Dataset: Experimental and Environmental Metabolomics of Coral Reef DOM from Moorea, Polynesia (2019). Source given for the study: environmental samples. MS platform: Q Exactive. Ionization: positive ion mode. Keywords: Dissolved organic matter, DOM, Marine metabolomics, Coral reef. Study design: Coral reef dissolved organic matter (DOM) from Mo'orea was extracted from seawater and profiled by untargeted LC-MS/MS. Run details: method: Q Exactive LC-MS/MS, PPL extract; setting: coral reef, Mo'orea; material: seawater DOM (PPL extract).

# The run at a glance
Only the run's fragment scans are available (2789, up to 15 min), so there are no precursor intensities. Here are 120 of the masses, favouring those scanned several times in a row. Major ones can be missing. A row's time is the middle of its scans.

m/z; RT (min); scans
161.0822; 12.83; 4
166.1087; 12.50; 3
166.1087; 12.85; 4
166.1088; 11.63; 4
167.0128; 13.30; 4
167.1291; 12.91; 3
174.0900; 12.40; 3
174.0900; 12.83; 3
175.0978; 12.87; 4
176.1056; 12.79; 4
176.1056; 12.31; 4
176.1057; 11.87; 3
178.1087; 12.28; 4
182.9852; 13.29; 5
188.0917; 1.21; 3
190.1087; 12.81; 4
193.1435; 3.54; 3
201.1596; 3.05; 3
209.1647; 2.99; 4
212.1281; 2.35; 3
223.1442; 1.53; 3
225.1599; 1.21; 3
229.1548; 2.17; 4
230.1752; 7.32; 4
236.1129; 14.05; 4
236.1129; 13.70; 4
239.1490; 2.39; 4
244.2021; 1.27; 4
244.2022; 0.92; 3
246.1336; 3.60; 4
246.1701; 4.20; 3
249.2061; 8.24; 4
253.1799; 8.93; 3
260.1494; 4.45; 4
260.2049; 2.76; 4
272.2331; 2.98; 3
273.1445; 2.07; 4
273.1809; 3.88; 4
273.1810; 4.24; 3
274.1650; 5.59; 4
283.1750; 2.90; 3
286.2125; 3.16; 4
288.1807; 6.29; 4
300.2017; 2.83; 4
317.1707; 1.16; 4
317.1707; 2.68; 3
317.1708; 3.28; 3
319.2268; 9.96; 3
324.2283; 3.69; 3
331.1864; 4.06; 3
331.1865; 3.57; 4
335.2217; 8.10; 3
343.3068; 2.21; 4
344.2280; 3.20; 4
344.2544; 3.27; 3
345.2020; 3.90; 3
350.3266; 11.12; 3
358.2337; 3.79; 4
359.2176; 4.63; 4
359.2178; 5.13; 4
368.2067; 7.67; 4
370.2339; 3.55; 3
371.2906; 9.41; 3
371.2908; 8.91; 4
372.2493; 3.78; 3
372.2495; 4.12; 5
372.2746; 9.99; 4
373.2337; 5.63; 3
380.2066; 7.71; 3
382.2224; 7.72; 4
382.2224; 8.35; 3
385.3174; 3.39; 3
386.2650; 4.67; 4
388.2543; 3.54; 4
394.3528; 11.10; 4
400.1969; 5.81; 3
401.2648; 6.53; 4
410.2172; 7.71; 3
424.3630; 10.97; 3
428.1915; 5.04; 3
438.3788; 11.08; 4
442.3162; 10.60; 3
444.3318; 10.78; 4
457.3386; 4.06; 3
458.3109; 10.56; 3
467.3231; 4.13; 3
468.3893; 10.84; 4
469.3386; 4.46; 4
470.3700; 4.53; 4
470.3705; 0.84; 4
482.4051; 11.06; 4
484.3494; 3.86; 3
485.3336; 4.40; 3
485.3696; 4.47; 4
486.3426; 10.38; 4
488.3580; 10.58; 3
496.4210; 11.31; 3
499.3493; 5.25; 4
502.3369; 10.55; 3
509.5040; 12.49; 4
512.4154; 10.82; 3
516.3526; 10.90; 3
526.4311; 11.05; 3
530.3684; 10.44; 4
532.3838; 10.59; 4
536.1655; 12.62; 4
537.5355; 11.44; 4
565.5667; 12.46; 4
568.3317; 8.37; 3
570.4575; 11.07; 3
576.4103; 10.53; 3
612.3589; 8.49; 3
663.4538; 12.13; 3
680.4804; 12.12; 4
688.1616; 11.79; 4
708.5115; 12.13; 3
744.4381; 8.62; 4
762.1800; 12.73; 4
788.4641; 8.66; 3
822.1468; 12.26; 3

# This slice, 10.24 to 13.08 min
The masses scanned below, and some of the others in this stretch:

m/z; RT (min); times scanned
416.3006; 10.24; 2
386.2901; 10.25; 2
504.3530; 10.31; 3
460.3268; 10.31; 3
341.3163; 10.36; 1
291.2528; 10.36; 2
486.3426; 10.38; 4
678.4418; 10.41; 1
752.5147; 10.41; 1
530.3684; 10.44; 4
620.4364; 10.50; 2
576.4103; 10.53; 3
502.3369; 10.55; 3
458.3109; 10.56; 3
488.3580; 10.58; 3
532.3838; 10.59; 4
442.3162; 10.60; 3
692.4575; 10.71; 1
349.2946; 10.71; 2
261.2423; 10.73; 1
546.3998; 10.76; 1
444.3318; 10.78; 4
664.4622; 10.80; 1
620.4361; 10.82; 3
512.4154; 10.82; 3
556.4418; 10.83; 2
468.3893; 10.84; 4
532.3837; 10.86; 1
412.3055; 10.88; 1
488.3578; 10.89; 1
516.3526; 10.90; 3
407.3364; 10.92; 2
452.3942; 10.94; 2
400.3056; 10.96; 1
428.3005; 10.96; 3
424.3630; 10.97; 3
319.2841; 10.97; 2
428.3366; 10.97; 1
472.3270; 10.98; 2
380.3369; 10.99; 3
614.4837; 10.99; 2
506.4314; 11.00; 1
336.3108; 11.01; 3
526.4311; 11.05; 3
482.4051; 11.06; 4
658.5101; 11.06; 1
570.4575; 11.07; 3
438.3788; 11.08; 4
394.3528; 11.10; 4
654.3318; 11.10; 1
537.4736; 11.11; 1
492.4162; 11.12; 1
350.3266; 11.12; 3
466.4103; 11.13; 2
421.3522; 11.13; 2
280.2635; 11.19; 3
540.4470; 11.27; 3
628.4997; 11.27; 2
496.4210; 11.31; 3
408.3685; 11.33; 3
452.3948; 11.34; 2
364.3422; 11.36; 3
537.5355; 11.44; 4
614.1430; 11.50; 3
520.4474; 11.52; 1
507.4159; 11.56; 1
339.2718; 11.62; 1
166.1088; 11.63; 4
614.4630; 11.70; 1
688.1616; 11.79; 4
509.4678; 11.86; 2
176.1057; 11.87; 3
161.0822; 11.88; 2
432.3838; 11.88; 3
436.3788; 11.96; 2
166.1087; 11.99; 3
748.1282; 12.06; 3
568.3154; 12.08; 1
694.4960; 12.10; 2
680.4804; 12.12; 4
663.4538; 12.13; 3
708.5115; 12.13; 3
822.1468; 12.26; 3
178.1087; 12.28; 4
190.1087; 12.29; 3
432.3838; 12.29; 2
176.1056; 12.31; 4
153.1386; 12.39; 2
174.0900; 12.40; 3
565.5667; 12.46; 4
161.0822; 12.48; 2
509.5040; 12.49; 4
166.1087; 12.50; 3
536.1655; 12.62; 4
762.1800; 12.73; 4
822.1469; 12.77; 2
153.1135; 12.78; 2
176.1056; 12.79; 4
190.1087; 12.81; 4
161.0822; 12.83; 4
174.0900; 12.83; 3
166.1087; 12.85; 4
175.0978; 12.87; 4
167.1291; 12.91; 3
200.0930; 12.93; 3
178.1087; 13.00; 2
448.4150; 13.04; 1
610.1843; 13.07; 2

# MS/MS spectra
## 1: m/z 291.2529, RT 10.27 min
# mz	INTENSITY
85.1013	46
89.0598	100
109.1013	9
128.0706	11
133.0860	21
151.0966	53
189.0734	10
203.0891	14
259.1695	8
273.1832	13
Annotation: C16H35O4+; most likely C16H34O4 as [M+H]+. No structure assigned. A better scan would help confirm this. Estimated probability 0.77.
Chance of each structure for C16H34O4 [M+H]+:
  2-[2-(2-decoxyethoxy)ethoxy]ethanol, CCCCCCCCCCOCCOCCOCCO: 0.31
  2-[2-[2-(3-methylnonoxy)ethoxy]ethoxy]ethanol, CCCCCCC(C)CCOCCOCCOCCO: 0.03
  none of these: 0.66
Assigned peaks:
  151.0966: C6H15O4+
  109.1013: C8H13+
  85.1013: C6H13+

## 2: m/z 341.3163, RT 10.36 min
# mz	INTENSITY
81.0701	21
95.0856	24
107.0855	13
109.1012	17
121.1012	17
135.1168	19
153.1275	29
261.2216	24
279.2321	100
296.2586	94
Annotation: Best ion formula, uncertain: C20H41N2O2+. This ion alone may not settle the call. Estimated probability 0.58.
Assigned peaks:
  296.2586: C18H34NO2+ loss of C2H7N
  153.1275: C10H17O+
  135.1168: C10H15+
  121.1012: C9H13+
  109.1012: C8H13+
  107.0855: C8H11+
  95.0856: C7H11+
  81.0701: C6H9+

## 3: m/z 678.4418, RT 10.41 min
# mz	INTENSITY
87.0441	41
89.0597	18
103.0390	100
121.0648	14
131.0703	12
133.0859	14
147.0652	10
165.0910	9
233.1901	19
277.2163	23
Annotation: C34H64NO12+; most likely C34H60O12 as [M+NH4]+. No structure assigned. Estimated probability 0.99.
Chance of each structure for C34H60O12 [M+NH4]+:
  CC(C)(C)CC(C)(C)c1ccc(OCCOCCOCCOCCOCCOCCOCCOCCOCCOCC(=O)O)cc1 (in silico): 0.13
  CCCCCCCCc1ccc(OCCOCCOCCOCCOCCOCCOCCOCCOCCOCC(=O)O)cc1: 0.09
  none of these: 0.78
Assigned peaks:
  277.2163: C18H29O2+
  233.1901: C16H25O+
  165.0910: C10H13O2+
  147.0652: C6H11O4+
  133.0859: C6H13O3+
  131.0703: C6H11O3+
  121.0648: C8H9O+
  103.0390: C4H7O3+
  89.0597: C4H9O2+
  87.0441: C4H7O2+

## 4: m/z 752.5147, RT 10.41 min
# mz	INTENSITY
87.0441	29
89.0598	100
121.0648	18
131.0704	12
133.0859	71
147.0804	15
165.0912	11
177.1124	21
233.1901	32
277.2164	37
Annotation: C38H74NO13+; most likely C38H70O13 as [M+NH4]+. No structure assigned. Estimated probability 0.96.
Chance of each structure for C38H70O13 [M+NH4]+:
  CC(C)(C)CC(C)(C)c1ccc(OCCOCCOCCOCCOCCOCCOCCOCCOCCOCCOCCOCCO)cc1: 0.48
  CCCCCCCCc1ccc(OCCOCCOCCOCCOCCOCCOCCOCCOCCOCCOCCOCCO)cc1: 0.12
  none of these: 0.40
Assigned peaks:
  277.2164: C18H29O2+
  233.1901: C16H25O+
  177.1124: C8H17O4+
  165.0912: C10H13O2+
  147.0804: C10H11O+
  133.0859: C6H13O3+
  131.0704: C6H11O3+
  121.0648: C8H9O+
  89.0598: C4H9O2+
  87.0441: C4H7O2+

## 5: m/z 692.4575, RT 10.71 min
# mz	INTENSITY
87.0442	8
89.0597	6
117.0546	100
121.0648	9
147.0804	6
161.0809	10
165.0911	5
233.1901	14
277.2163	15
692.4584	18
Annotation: C35H66NO12+; most likely C35H62O12 as [M+NH4]+. No structure assigned. Estimated probability 0.99.
Chance of each structure for C35H62O12 [M+NH4]+:
  COC(=O)COCCOCCOCCOCCOCCOCCOCCOCCOCCOc1ccc(C(C)(C)CC(C)(C)C)cc1 (in silico): 0.20
  CCCCCCCCc1ccc(OCCOCCOCCOCCOCCOCCOCCOCCOCCOCC(=O)OC)cc1: 0.06
  none of these: 0.74
Assigned peaks:
  692.4584: precursor
  277.2163: C18H29O2+
  233.1901: C16H25O+
  165.0911: C10H13O2+
  161.0809: C7H13O4+
  147.0804: C10H11O+
  121.0648: C8H9O+
  117.0546: C5H9O3+
  89.0597: C4H9O2+
  87.0442: C4H7O2+

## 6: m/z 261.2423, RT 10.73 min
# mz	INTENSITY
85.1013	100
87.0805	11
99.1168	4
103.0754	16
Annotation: C15H33O3+; most likely C15H32O3 as [M+H]+. No structure assigned. Estimated probability 0.89.
Chance of each structure for C15H32O3 [M+H]+:
  CCCCCCCCCCOCCOCC(C)O (in silico): 0.12
  none of these: 0.88
Assigned peaks:
  103.0754: C5H11O2+
  99.1168: C7H15+
  87.0805: C5H11O+
  85.1013: C6H13+

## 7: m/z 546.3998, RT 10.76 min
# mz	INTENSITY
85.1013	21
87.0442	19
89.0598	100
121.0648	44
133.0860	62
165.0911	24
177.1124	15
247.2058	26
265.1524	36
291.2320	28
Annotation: The ion is C29H56NO8+. Estimated probability 1.00. Likely class: Benzene and substituted derivatives.
Assigned peaks:
  291.2320: C19H31O2+
  247.2058: C17H27O+
  165.0911: C10H13O2+
  121.0648: C8H9O+
  87.0442: C4H7O2+
  85.1013: C6H13+

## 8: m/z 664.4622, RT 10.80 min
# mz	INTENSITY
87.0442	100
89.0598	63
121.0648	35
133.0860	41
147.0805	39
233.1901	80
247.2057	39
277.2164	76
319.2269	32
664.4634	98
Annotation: Best ion formula, uncertain: C34H66NO11+. This spectrum alone may not be enough to confirm it. Estimated probability 0.60.
Chance of each structure for C34H62O11 [M+NH4]+:
  Oxtoxynol-10, CC(C)(C)CC(C)(C)c1ccc(OCCOCCOCCOCCOCCOCCOCCOCCOCCOCCO)cc1: 0.15
  CCCCCCCCc1ccc(OCCOCCOCCOCCOCCOCCOCCOCCOCCOCCO)cc1: 0.05
  none of these: 0.80
Assigned peaks:
  664.4634: precursor
  319.2269: C20H31O3+
  277.2164: C18H29O2+
  247.2057: C17H27O+
  233.1901: C16H25O+
  147.0805: C10H11O+
  133.0860: C6H13O3+
  121.0648: C8H9O+
  89.0598: C4H9O2+
  87.0442: C4H7O2+

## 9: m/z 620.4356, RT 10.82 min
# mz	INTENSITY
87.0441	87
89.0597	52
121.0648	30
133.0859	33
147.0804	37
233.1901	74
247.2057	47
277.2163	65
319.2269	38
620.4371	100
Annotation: The ion is C32H62NO10+. Estimated probability 0.97.
Assigned peaks:
  620.4371: precursor
  319.2269: C20H31O3+
  277.2163: C18H29O2+
  247.2057: C17H27O+
  233.1901: C16H25O+
  147.0804: C10H11O+
  133.0859: C6H13O3+
  121.0648: C8H9O+
  89.0597: C4H9O2+
  87.0441: C4H7O2+

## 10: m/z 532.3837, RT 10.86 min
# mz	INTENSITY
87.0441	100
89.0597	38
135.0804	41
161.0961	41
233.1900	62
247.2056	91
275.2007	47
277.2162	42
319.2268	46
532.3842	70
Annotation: Best ion formula, uncertain: C28H54NO8+. Estimated probability 0.53.
Assigned peaks:
  532.3842: precursor
  277.2162: C18H29O2+
  275.2007: C18H27O2+
  247.2056: C17H27O+
  233.1900: C16H25O+
  161.0961: C11H13O+
  135.0804: C9H11O+
  87.0441: C4H7O2+

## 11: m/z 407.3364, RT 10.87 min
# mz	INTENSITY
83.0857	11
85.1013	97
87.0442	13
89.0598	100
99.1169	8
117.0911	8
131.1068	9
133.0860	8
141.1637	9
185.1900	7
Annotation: Tentatively Laureth-5, CCCCCCCCCCCCOCCOCCOCCOCCOCCO or a related isomer (C22H46O6, [M+H]+). Estimated probability 0.50. Likely class: Organooxygen compounds.
Assigned peaks:
  185.1900: C12H25O+
  141.1637: C10H21+
  131.1068: C7H15O2+
  117.0911: C6H13O2+
  99.1169: C7H15+
  87.0442: C4H7O2+
  85.1013: C6H13+
  83.0857: C6H11+

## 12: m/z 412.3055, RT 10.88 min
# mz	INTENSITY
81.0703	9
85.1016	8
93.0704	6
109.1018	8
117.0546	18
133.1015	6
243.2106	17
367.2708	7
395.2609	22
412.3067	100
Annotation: Best ion formula, uncertain: C23H42NO5+. A better scan would help confirm this. Estimated probability 0.88.
Assigned peaks:
  412.3067: precursor
  133.1015: C10H13+
  117.0546: C5H9O3+
  109.1018: C8H13+
  93.0704: C7H9+
  85.1016: C6H13+
  81.0703: C6H9+

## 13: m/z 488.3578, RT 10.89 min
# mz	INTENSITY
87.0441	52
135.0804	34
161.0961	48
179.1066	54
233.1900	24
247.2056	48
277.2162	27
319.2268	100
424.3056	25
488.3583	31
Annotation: Best ion formula, uncertain: C26H50NO7+. Estimated probability 0.84.
Assigned peaks:
  488.3583: precursor
  424.3056: C24H42NO5+
  247.2056: C17H27O+
  233.1900: C16H25O+
  179.1066: C11H15O2+
  161.0961: C11H13O+
  135.0804: C9H11O+
  87.0441: C4H7O2+

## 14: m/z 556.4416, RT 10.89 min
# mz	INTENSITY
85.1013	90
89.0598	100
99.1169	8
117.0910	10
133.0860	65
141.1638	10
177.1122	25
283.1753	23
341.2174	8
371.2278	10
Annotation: Tentatively Octaethylene glycol monododecyl ether, CCCCCCCCCCCCOCCOCCOCCOCCOCCOCCOCCOCCO or a related isomer (C28H58O9, [M+NH4]+). Estimated probability 0.56. Likely class: Organooxygen compounds.
Assigned peaks:
  371.2278: C16H35O9+
  341.2174: C15H33O8+
  283.1753: C12H27O7+
  177.1122: C8H17O4+
  141.1638: C10H21+
  133.0860: C6H13O3+
  117.0910: C6H13O2+
  99.1169: C7H15+
  89.0598: C4H9O2+
  85.1013: C6H13+

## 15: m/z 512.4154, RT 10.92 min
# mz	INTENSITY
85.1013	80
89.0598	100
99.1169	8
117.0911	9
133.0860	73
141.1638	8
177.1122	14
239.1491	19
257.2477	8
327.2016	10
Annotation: Tentatively Dodecylheptaglycol, CCCCCCCCCCCCOCCOCCOCCOCCOCCOCCOCCO or a related isomer (C26H54O8, [M+NH4]+). Estimated probability 0.68. Likely class: Organooxygen compounds.
Assigned peaks:
  327.2016: C14H31O8+
  257.2477: C16H33O2+
  239.1491: C10H23O6+
  177.1122: C8H17O4+
  141.1638: C10H21+
  133.0860: C6H13O3+
  117.0911: C6H13O2+
  99.1169: C7H15+
  89.0598: C4H9O2+
  85.1013: C6H13+

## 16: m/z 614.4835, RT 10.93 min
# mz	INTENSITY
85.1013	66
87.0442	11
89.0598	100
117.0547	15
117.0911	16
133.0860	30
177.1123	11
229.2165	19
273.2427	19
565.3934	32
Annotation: C31H68NO10+; most likely C31H64O10 as [M+NH4]+. No structure assigned. Estimated probability 0.98. Likely class: Organooxygen compounds.
Chance of each structure for C31H64O10 [M+NH4]+:
  CCCCCCCCCCOCCOCCOCCOCCOCCOCCOCCOCCOCCOC(C)C: 0.18
  none of these: 0.82
Assigned peaks:
  273.2427: C16H33O3+
  229.2165: C14H29O2+
  177.1123: C8H17O4+
  133.0860: C6H13O3+
  117.0911: C6H13O2+
  117.0547: C5H9O3+
  89.0598: C4H9O2+
  87.0442: C4H7O2+
  85.1013: C6H13+

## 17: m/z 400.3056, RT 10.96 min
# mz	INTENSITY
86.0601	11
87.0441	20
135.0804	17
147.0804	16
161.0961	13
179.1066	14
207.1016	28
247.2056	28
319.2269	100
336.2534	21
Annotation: The ion is C22H42NO5+. A better scan would help confirm this. Estimated probability 0.95.
Assigned peaks:
  336.2534: C20H34NO3+
  319.2269: C20H31O3+
  207.1016: C12H15O3+
  179.1066: C11H15O2+
  161.0961: C11H13O+
  147.0804: C10H11O+
  135.0804: C9H11O+
  87.0441: C4H7O2+

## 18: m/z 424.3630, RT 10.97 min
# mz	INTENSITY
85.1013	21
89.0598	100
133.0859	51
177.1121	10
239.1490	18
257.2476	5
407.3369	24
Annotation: Appears at about the same time as scan 11, and the two masses fit one molecule, C22H46O6, as [M+H]+ there and [M+NH4]+ here. [M+NH4]+ of C22H46O6; probably Laureth-5, CCCCCCCCCCCCOCCOCCOCCOCCOCCO or a near isomer. Estimated probability 0.82. Likely class: Organooxygen compounds.
Assigned peaks:
  407.3369: C22H47O6+ loss of NH3
  239.1490: C10H23O6+
  85.1013: C6H13+

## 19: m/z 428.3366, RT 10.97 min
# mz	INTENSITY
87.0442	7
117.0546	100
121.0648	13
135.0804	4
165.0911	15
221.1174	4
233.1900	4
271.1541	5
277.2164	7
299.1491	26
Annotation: C24H46NO5+; most likely C24H42O5 as [M+NH4]+. No structure assigned. A better scan would help confirm this. Estimated probability 0.80.
Assigned peaks:
  271.1541: C14H23O5+
  233.1900: C16H25O+
  221.1174: C13H17O3+
  165.0911: C10H13O2+
  135.0804: C9H11O+
  121.0648: C8H9O+
  117.0546: C5H9O3+
  87.0442: C4H7O2+

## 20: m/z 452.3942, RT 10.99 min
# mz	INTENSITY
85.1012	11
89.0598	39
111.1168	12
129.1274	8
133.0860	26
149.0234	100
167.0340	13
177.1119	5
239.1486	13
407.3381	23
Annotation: The ion is C24H54NO6+. Estimated probability 1.00.
Assigned peaks:
  407.3381: C22H47O6+ loss of C2H7N
  239.1486: C10H23O6+
  129.1274: C8H17O+
  111.1168: C8H15+
  85.1012: C6H13+

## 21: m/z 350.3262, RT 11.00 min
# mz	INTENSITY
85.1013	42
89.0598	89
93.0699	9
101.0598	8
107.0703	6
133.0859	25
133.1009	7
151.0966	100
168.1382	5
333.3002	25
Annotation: Tentatively 2-[2-(2-tridecoxyethoxy)ethoxy]ethanol, CCCCCCCCCCCCCOCCOCCOCCO or a related isomer (C19H40O4, [M+NH4]+). Estimated probability 0.55. Likely class: Organooxygen compounds.
Assigned peaks:
  333.3002: C19H41O4+ loss of NH3
  168.1382: C10H18NO+
  151.0966: C6H15O4+
  133.1009: C10H13+
  107.0703: C4H11O3+
  101.0598: C5H9O2+
  93.0699: C7H9+
  85.1013: C6H13+

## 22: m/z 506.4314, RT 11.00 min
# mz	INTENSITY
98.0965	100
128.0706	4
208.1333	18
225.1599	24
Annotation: Best ion formula, uncertain: C30H56N3O3+. Estimated probability 0.69.
Assigned peaks:
  225.1599: C12H21N2O2+
  208.1333: C12H18NO2+
  128.0706: C6H10NO2+
  98.0965: C6H12N+

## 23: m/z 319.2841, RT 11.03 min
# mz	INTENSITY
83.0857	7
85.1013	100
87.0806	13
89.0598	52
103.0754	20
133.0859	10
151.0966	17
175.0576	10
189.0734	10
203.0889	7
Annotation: Tentatively Triethylene Glycol Monododecyl Ether, CCCCCCCCCCCCOCCOCCOCCO or a related isomer (C18H38O4, [M+H]+). Estimated probability 0.55. Likely class: Organooxygen compounds.
Assigned peaks:
  151.0966: C6H15O4+
  103.0754: C5H11O2+
  87.0806: C5H11O+
  85.1013: C6H13+
  83.0857: C6H11+

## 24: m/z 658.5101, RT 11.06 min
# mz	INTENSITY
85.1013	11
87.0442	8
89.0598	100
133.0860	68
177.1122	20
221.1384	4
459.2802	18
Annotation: C33H72NO11+; most likely C33H68O11 as [M+NH4]+. No structure assigned. Estimated probability 0.77. Likely class: Organooxygen compounds.
Chance of each structure for C33H68O11 [M+NH4]+:
  C13-Alcohol-10-ethoxylate, CCCCCCCCCCCCCOCCOCCOCCOCCOCCOCCOCCOCCOCCOCCO: 0.23
  CCCCCCCCCCCC(C)OCCOCCOCCOCCOCCOCCOCCOCCOCCOCCO: 0.20
  CC(C)CCCCCCCCCCOCCOCCOCCOCCOCCOCCOCCOCCOCCOCCO: 0.05
  none of these: 0.52
Assigned peaks:
  459.2802: C20H43O11+
  221.1384: C10H21O5+
  177.1122: C8H17O4+
  133.0860: C6H13O3+
  89.0598: C4H9O2+
  87.0442: C4H7O2+
  85.1013: C6H13+

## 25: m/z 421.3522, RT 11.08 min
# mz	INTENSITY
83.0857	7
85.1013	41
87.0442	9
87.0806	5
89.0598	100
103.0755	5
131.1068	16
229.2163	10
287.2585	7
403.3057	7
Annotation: C23H49O6+; most likely C23H48O6 as [M+H]+. No structure assigned. Estimated probability 0.87. Likely class: Organooxygen compounds.
Assigned peaks:
  287.2585: C17H35O3+
  229.2163: C14H29O2+
  131.1068: C7H15O2+
  103.0755: C5H11O2+
  87.0806: C5H11O+
  87.0442: C4H7O2+
  85.1013: C6H13+
  83.0857: C6H11+

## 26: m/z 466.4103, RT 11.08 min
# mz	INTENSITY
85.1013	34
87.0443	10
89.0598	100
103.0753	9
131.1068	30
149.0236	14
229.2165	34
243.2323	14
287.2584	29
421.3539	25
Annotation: C25H56NO6+; most likely C25H52O6 as [M+NH4]+. No structure assigned. Estimated probability 0.88.
Assigned peaks:
  243.2323: C15H31O2+
  229.2165: C14H29O2+
  131.1068: C7H15O2+
  103.0753: C5H11O2+
  87.0443: C4H7O2+
  85.1013: C6H13+

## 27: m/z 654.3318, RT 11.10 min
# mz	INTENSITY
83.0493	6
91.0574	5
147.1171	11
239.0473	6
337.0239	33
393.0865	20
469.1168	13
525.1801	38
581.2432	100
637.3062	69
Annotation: Tentatively CC(C)(C)c1ccc(OP2(=O)OCC3(CO2)COP(=O)(Oc2ccc(C(C)(C)C)cc2C(C)(C)C)OC3)c(C(C)(C)C)c1 (C33H50O8P2, [M+NH4]+). Estimated probability 0.64.
Chance of each structure for C33H50O8P2 [M+NH4]+:
  CC(C)(C)c1ccc(OP2(=O)OCC3(CO2)COP(=O)(Oc2ccc(C(C)(C)C)cc2C(C)(C)C)OC3)c(C(C)(C)C)c1: 0.64
  none of these: 0.36
Assigned peaks:
  637.3062: C33H51O8P2+ loss of NH3
  581.2432: C29H43O8P2+ loss of C4H11N
  525.1801: C25H35O8P2+
  469.1168: C21H27O8P2+
  393.0865: C15H23O8P2+
  337.0239: C11H15O8P2+
  239.0473: C11H12O4P+
  147.1171: C11H15+
  83.0493: C5H7O+

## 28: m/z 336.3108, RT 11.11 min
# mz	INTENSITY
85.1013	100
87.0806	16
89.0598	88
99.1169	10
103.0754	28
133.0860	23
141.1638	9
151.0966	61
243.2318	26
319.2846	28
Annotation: Comes out with scan 23, and together they fit one molecule, C18H38O4, as [M+H]+ there and [M+NH4]+ here. Tentatively Triethylene Glycol Monododecyl Ether, CCCCCCCCCCCCOCCOCCOCCO or a related isomer (C18H38O4, [M+NH4]+). Estimated probability 0.69. Likely class: Organooxygen compounds.
Assigned peaks:
  319.2846: C18H39O4+ loss of NH3
  243.2318: C15H31O2+
  151.0966: C6H15O4+
  141.1638: C10H21+
  103.0754: C5H11O2+
  99.1169: C7H15+
  87.0806: C5H11O+
  85.1013: C6H13+

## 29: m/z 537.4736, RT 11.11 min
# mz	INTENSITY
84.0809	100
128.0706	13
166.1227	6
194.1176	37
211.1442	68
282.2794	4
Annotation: Tentative formulas, best first: C31H61N4O3+, score 0.76. The first would be C31H60N4O3 as [M+H]+. Assuming C31H61N4O3+: fragments: 282.2794 C18H36NO+, 211.1442 C11H19N2O2+, 194.1176 C11H16NO2+, 166.1227 C10H16NO+, 128.0706 C6H10NO2+, 84.0809 C5H10N+.

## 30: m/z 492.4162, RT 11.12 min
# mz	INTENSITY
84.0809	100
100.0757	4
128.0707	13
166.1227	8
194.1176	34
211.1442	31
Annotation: Tentative formulas, best first: C29H54N3O3+, score 0.64. The first would be C29H53N3O3 as [M+H]+. Assuming C29H54N3O3+: assigned product ions: 211.1442 C11H19N2O2+, 194.1176 C11H16NO2+, 166.1227 C10H16NO+, 128.0707 C6H10NO2+, 100.0757 C5H10NO+, 84.0809 C5H10N+.

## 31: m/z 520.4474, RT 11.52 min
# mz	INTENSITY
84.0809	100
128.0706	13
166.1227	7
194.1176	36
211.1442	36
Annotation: Tentative formulas, best first: C31H58N3O3+, score 0.84. The first would be C31H57N3O3 as [M+H]+. Assuming C31H58N3O3+: assigned ions: 211.1442 C11H19N2O2+, 194.1176 C11H16NO2+, 166.1227 C10H16NO+, 128.0706 C6H10NO2+, 84.0809 C5H10N+.

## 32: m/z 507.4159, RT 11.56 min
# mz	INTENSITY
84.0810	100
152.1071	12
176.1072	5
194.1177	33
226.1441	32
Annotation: Best ion formula, uncertain: C30H55N2O4+. Estimated probability 0.63.
Assigned peaks:
  226.1441: C12H20NO3+
  194.1177: C11H16NO2+
  176.1072: C11H14NO+
  152.1071: C9H14NO+
  84.0810: C5H10N+

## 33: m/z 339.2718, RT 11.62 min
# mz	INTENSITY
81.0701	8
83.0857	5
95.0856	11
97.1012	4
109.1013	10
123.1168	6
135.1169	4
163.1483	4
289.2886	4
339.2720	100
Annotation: Level 4: C21H39OS+.
Assigned peaks:
  339.2720: precursor
  289.2886: C21H37+ loss of H2OS
  163.1483: C12H19+
  135.1169: C10H15+
  123.1168: C9H15+
  109.1013: C8H13+
  97.1012: C7H13+
  95.0856: C7H11+
  83.0857: C6H11+
  81.0701: C6H9+

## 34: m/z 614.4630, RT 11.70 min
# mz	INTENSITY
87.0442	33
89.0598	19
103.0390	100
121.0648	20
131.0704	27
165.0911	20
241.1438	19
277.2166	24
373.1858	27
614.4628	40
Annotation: C34H64NO8+; most likely C34H60O8 as [M+NH4]+. No structure assigned. Estimated probability 0.97.
Assigned peaks:
  614.4628: precursor
  373.1858: C18H29O8+
  277.2166: C18H29O2+
  241.1438: C13H21O4+
  165.0911: C10H13O2+
  131.0704: C6H11O3+
  121.0648: C8H9O+
  103.0390: C4H7O3+
  87.0442: C4H7O2+

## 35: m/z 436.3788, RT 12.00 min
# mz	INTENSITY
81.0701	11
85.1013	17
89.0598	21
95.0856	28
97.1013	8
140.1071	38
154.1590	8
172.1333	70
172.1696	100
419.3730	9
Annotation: C27H50NO3+; most likely C27H49NO3 as [M+H]+. No structure assigned. Estimated probability 0.79.
Assigned peaks:
  172.1696: C10H22NO+
  172.1333: C9H18NO2+
  154.1590: C10H20N+
  140.1071: C8H14NO+
  97.1013: C7H13+
  95.0856: C7H11+
  85.1013: C6H13+
  81.0701: C6H9+

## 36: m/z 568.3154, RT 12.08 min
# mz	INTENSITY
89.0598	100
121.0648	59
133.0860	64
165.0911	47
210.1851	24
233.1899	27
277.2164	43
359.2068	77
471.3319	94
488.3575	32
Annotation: The ion is C26H50NO10S+. Estimated probability 0.98. Likely class: Benzene and substituted derivatives.
Assigned peaks:
  488.3575: C26H50NO7+ loss of SO3
  471.3319: C26H47O7+ loss of H3NO3S
  359.2068: C18H31O7+
  277.2164: C18H29O2+
  233.1899: C16H25O+
  210.1851: C13H24NO+
  165.0911: C10H13O2+
  133.0860: C6H13O3+
  121.0648: C8H9O+
  89.0598: C4H9O2+

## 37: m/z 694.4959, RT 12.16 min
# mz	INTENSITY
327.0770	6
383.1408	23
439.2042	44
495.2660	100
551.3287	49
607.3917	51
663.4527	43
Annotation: Mass differences fit CH5N to 663.4527. Tentative formulas, best first: C43H69NO4P+, score 0.25.

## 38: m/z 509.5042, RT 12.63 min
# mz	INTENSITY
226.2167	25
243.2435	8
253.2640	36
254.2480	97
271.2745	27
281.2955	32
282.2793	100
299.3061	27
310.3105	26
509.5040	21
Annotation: C32H65N2O2+; most likely C32H64N2O2 as [M+H]+. No structure assigned. Estimated probability 0.94. Likely class: Fatty Acyls.
Chance of each structure for C32H64N2O2 [M+H]+:
  N-[2-(tetradecanoylamino)ethyl]hexadecanamide, CCCCCCCCCCCCCCCC(=O)NCCNC(=O)CCCCCCCCCCCCC: 0.50
  none of these: 0.50
Assigned peaks:
  509.5040: precursor
  310.3105: C20H40NO+
  299.3061: C18H39N2O+
  282.2793: C18H36NO+
  281.2955: C18H37N2+
  271.2745: C16H35N2O+
  254.2480: C16H32NO+
  253.2640: C16H33N2+
  243.2435: C14H31N2O+
  226.2167: C14H28NO+

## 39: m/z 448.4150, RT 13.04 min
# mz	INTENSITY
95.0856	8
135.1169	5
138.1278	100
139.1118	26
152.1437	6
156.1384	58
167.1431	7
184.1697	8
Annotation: Best ion formula, uncertain: C29H54NO2+. Estimated probability 0.57.
Assigned peaks:
  184.1697: C11H22NO+
  167.1431: C11H19O+
  156.1384: C9H18NO+
  152.1437: C10H18N+
  139.1118: C9H15O+
  138.1278: C9H16N+
  135.1169: C10H15+
  95.0856: C7H11+

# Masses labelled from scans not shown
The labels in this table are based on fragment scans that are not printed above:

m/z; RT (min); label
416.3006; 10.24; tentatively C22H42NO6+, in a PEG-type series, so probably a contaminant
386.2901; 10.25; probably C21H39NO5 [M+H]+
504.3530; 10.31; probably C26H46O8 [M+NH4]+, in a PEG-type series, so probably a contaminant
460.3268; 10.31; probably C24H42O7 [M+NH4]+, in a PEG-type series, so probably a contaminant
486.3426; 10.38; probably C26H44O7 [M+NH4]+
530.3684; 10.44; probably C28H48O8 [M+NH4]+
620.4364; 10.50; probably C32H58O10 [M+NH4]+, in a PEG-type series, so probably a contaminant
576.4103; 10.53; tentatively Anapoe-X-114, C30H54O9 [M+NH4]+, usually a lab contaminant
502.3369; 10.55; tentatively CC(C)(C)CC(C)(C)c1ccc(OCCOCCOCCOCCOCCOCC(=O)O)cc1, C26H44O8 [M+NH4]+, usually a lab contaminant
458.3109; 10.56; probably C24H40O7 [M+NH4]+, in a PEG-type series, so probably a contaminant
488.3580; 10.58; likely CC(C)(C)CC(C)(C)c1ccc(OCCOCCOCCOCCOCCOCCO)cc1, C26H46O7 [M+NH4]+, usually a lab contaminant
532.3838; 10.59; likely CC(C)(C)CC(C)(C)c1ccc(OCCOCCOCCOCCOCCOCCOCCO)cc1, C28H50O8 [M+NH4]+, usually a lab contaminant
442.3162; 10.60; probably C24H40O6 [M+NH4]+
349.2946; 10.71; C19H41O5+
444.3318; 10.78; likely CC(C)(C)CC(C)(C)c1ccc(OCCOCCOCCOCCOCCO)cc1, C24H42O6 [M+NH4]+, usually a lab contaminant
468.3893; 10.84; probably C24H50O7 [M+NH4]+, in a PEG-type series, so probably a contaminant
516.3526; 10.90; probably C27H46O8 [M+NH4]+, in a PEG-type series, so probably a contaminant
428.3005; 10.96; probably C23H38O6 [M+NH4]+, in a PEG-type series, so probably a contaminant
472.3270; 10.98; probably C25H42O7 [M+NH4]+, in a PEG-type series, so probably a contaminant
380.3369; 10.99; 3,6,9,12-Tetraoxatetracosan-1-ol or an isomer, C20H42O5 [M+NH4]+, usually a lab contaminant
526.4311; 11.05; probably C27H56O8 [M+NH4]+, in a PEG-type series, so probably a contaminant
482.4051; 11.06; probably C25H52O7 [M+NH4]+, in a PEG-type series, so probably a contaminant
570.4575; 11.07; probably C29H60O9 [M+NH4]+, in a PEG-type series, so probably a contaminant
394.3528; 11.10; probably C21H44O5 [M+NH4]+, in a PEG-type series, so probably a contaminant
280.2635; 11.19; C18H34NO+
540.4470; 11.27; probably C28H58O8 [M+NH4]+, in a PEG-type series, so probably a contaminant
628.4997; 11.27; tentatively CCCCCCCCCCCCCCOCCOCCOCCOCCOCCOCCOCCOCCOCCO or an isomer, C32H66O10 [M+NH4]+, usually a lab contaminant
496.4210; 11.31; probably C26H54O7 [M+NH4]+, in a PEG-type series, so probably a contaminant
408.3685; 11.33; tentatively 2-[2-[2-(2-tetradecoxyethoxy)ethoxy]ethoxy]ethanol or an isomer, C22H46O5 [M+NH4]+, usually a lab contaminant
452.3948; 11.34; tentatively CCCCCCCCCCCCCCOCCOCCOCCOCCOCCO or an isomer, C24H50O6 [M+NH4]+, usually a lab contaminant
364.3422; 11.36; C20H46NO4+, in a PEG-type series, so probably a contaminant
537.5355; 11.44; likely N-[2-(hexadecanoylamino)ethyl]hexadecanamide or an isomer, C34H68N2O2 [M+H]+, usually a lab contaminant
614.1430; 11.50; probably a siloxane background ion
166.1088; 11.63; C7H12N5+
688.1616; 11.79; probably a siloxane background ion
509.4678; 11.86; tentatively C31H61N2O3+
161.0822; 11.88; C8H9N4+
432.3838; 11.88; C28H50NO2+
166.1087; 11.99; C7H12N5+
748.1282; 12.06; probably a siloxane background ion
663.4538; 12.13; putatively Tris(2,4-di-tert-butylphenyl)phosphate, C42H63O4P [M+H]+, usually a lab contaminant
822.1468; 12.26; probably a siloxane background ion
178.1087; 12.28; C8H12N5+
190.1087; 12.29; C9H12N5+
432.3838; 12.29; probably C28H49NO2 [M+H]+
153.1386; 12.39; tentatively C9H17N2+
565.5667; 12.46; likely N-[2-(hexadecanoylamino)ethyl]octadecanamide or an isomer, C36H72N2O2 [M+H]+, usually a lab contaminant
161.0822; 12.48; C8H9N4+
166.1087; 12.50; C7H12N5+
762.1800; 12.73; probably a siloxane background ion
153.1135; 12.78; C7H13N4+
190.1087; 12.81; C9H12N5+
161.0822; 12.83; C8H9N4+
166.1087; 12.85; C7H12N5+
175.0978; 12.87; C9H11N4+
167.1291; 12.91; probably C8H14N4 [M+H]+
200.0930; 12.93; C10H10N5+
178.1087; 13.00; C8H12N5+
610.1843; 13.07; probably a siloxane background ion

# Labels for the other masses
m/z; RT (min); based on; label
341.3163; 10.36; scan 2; tentatively C20H41N2O2+
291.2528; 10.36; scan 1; probably C16H34O4 [M+H]+
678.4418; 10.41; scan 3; probably C34H60O12 [M+NH4]+, in a PEG-type series, so probably a contaminant
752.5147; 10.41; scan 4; probably C38H70O13 [M+NH4]+, in a PEG-type series, so probably a contaminant
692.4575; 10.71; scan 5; probably C35H62O12 [M+NH4]+, in a PEG-type series, so probably a contaminant
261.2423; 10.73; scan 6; probably C15H32O3 [M+H]+
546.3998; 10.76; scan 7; C29H56NO8+, in a PEG-type series, so probably a contaminant
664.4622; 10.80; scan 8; tentatively C34H66NO11+, in a PEG-type series, so probably a contaminant
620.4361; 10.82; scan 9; C32H62NO10+, in a PEG-type series, so probably a contaminant
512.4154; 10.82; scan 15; tentatively Dodecylheptaglycol or an isomer, C26H54O8 [M+NH4]+, usually a lab contaminant
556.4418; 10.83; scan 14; tentatively Octaethylene glycol monododecyl ether or an isomer, C28H58O9 [M+NH4]+, usually a lab contaminant
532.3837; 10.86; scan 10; tentatively C28H54NO8+, in a PEG-type series, so probably a contaminant
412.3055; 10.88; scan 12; tentatively C23H42NO5+
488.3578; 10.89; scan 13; tentatively C26H50NO7+, in a PEG-type series, so probably a contaminant
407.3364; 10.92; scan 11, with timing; probably [M+H]+ of the molecule that gives 424.3630 (likely Laureth-5 or an isomer), usually a lab contaminant
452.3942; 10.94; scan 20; C24H54NO6+, in a PEG-type series, so probably a contaminant
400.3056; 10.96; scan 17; probably C22H42NO5+, in a PEG-type series, so probably a contaminant
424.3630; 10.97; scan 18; likely Laureth-5 or an isomer, C22H46O6 [M+NH4]+, usually a lab contaminant
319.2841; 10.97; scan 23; tentatively Triethylene Glycol Monododecyl Ether or an isomer, C18H38O4 [M+H]+, usually a lab contaminant
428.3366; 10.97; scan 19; probably C24H42O5 [M+NH4]+
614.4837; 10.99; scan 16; probably C31H64O10 [M+NH4]+
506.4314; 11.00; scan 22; tentatively C30H56N3O3+
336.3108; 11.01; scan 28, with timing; probably [M+NH4]+ of the molecule that gives 319.2841 (tentatively Triethylene Glycol Monododecyl Ether or an isomer), usually a lab contaminant
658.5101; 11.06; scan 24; probably C33H68O11 [M+NH4]+
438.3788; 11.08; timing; probably [M+NH4]+ of the molecule that gives 421.3522 (C23H48O6)
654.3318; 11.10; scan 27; tentatively CC(C)(C)c1ccc(OP2(=O)OCC3(CO2)COP(=O)(Oc2ccc(C(C)(C)C)cc2C(C)(C)C)OC3)c(C(C)(C)C)c1, C33H50O8P2 [M+NH4]+, usually a lab contaminant
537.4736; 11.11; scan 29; unlabelled
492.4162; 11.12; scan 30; unlabelled
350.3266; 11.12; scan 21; tentatively 2-[2-(2-tridecoxyethoxy)ethoxy]ethanol or an isomer, C19H40O4 [M+NH4]+, usually a lab contaminant
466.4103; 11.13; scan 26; probably C25H52O6 [M+NH4]+, in a PEG-type series, so probably a contaminant
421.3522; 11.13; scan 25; probably C23H48O6 [M+H]+
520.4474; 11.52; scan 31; unlabelled
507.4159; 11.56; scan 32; tentatively C30H55N2O4+
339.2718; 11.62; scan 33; C21H39OS+
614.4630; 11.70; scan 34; probably C34H60O8 [M+NH4]+
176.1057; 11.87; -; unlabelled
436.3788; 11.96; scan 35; probably C27H49NO3 [M+H]+
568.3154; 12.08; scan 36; C26H50NO10S+
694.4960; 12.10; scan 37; unlabelled
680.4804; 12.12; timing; probably [M+NH4]+ of the molecule that gives 663.4538 (putatively Tris(2,4-di-tert-butylphenyl)phosphate), usually a lab contaminant
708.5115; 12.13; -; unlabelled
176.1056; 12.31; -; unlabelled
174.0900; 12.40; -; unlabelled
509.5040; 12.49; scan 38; probably C32H64N2O2 [M+H]+
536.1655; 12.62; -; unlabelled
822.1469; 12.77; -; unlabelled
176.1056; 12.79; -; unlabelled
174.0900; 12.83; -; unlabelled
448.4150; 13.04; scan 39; tentatively C29H54NO2+

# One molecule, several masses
- At 10.97 min, 2 masses probably come from one molecule, likely Laureth-5 or an isomer (C22H46O6), usually a lab contaminant: 424.3630 [M+NH4]+ and 407.3364 [M+H]+.
- At 10.97 min, 2 masses probably come from one molecule, tentatively Triethylene Glycol Monododecyl Ether or an isomer (C18H38O4), usually a lab contaminant: 319.2841 [M+H]+ and 336.3108 [M+NH4]+.
- At 11.13 min, 2 masses probably come from one molecule, C23H48O6: 421.3522 [M+H]+ and 438.3788 [M+NH4]+.
- At 12.13 min, 2 masses probably come from one molecule, putatively Tris(2,4-di-tert-butylphenyl)phosphate (C42H63O4P), usually a lab contaminant: 663.4538 [M+H]+ and 680.4804 [M+NH4]+.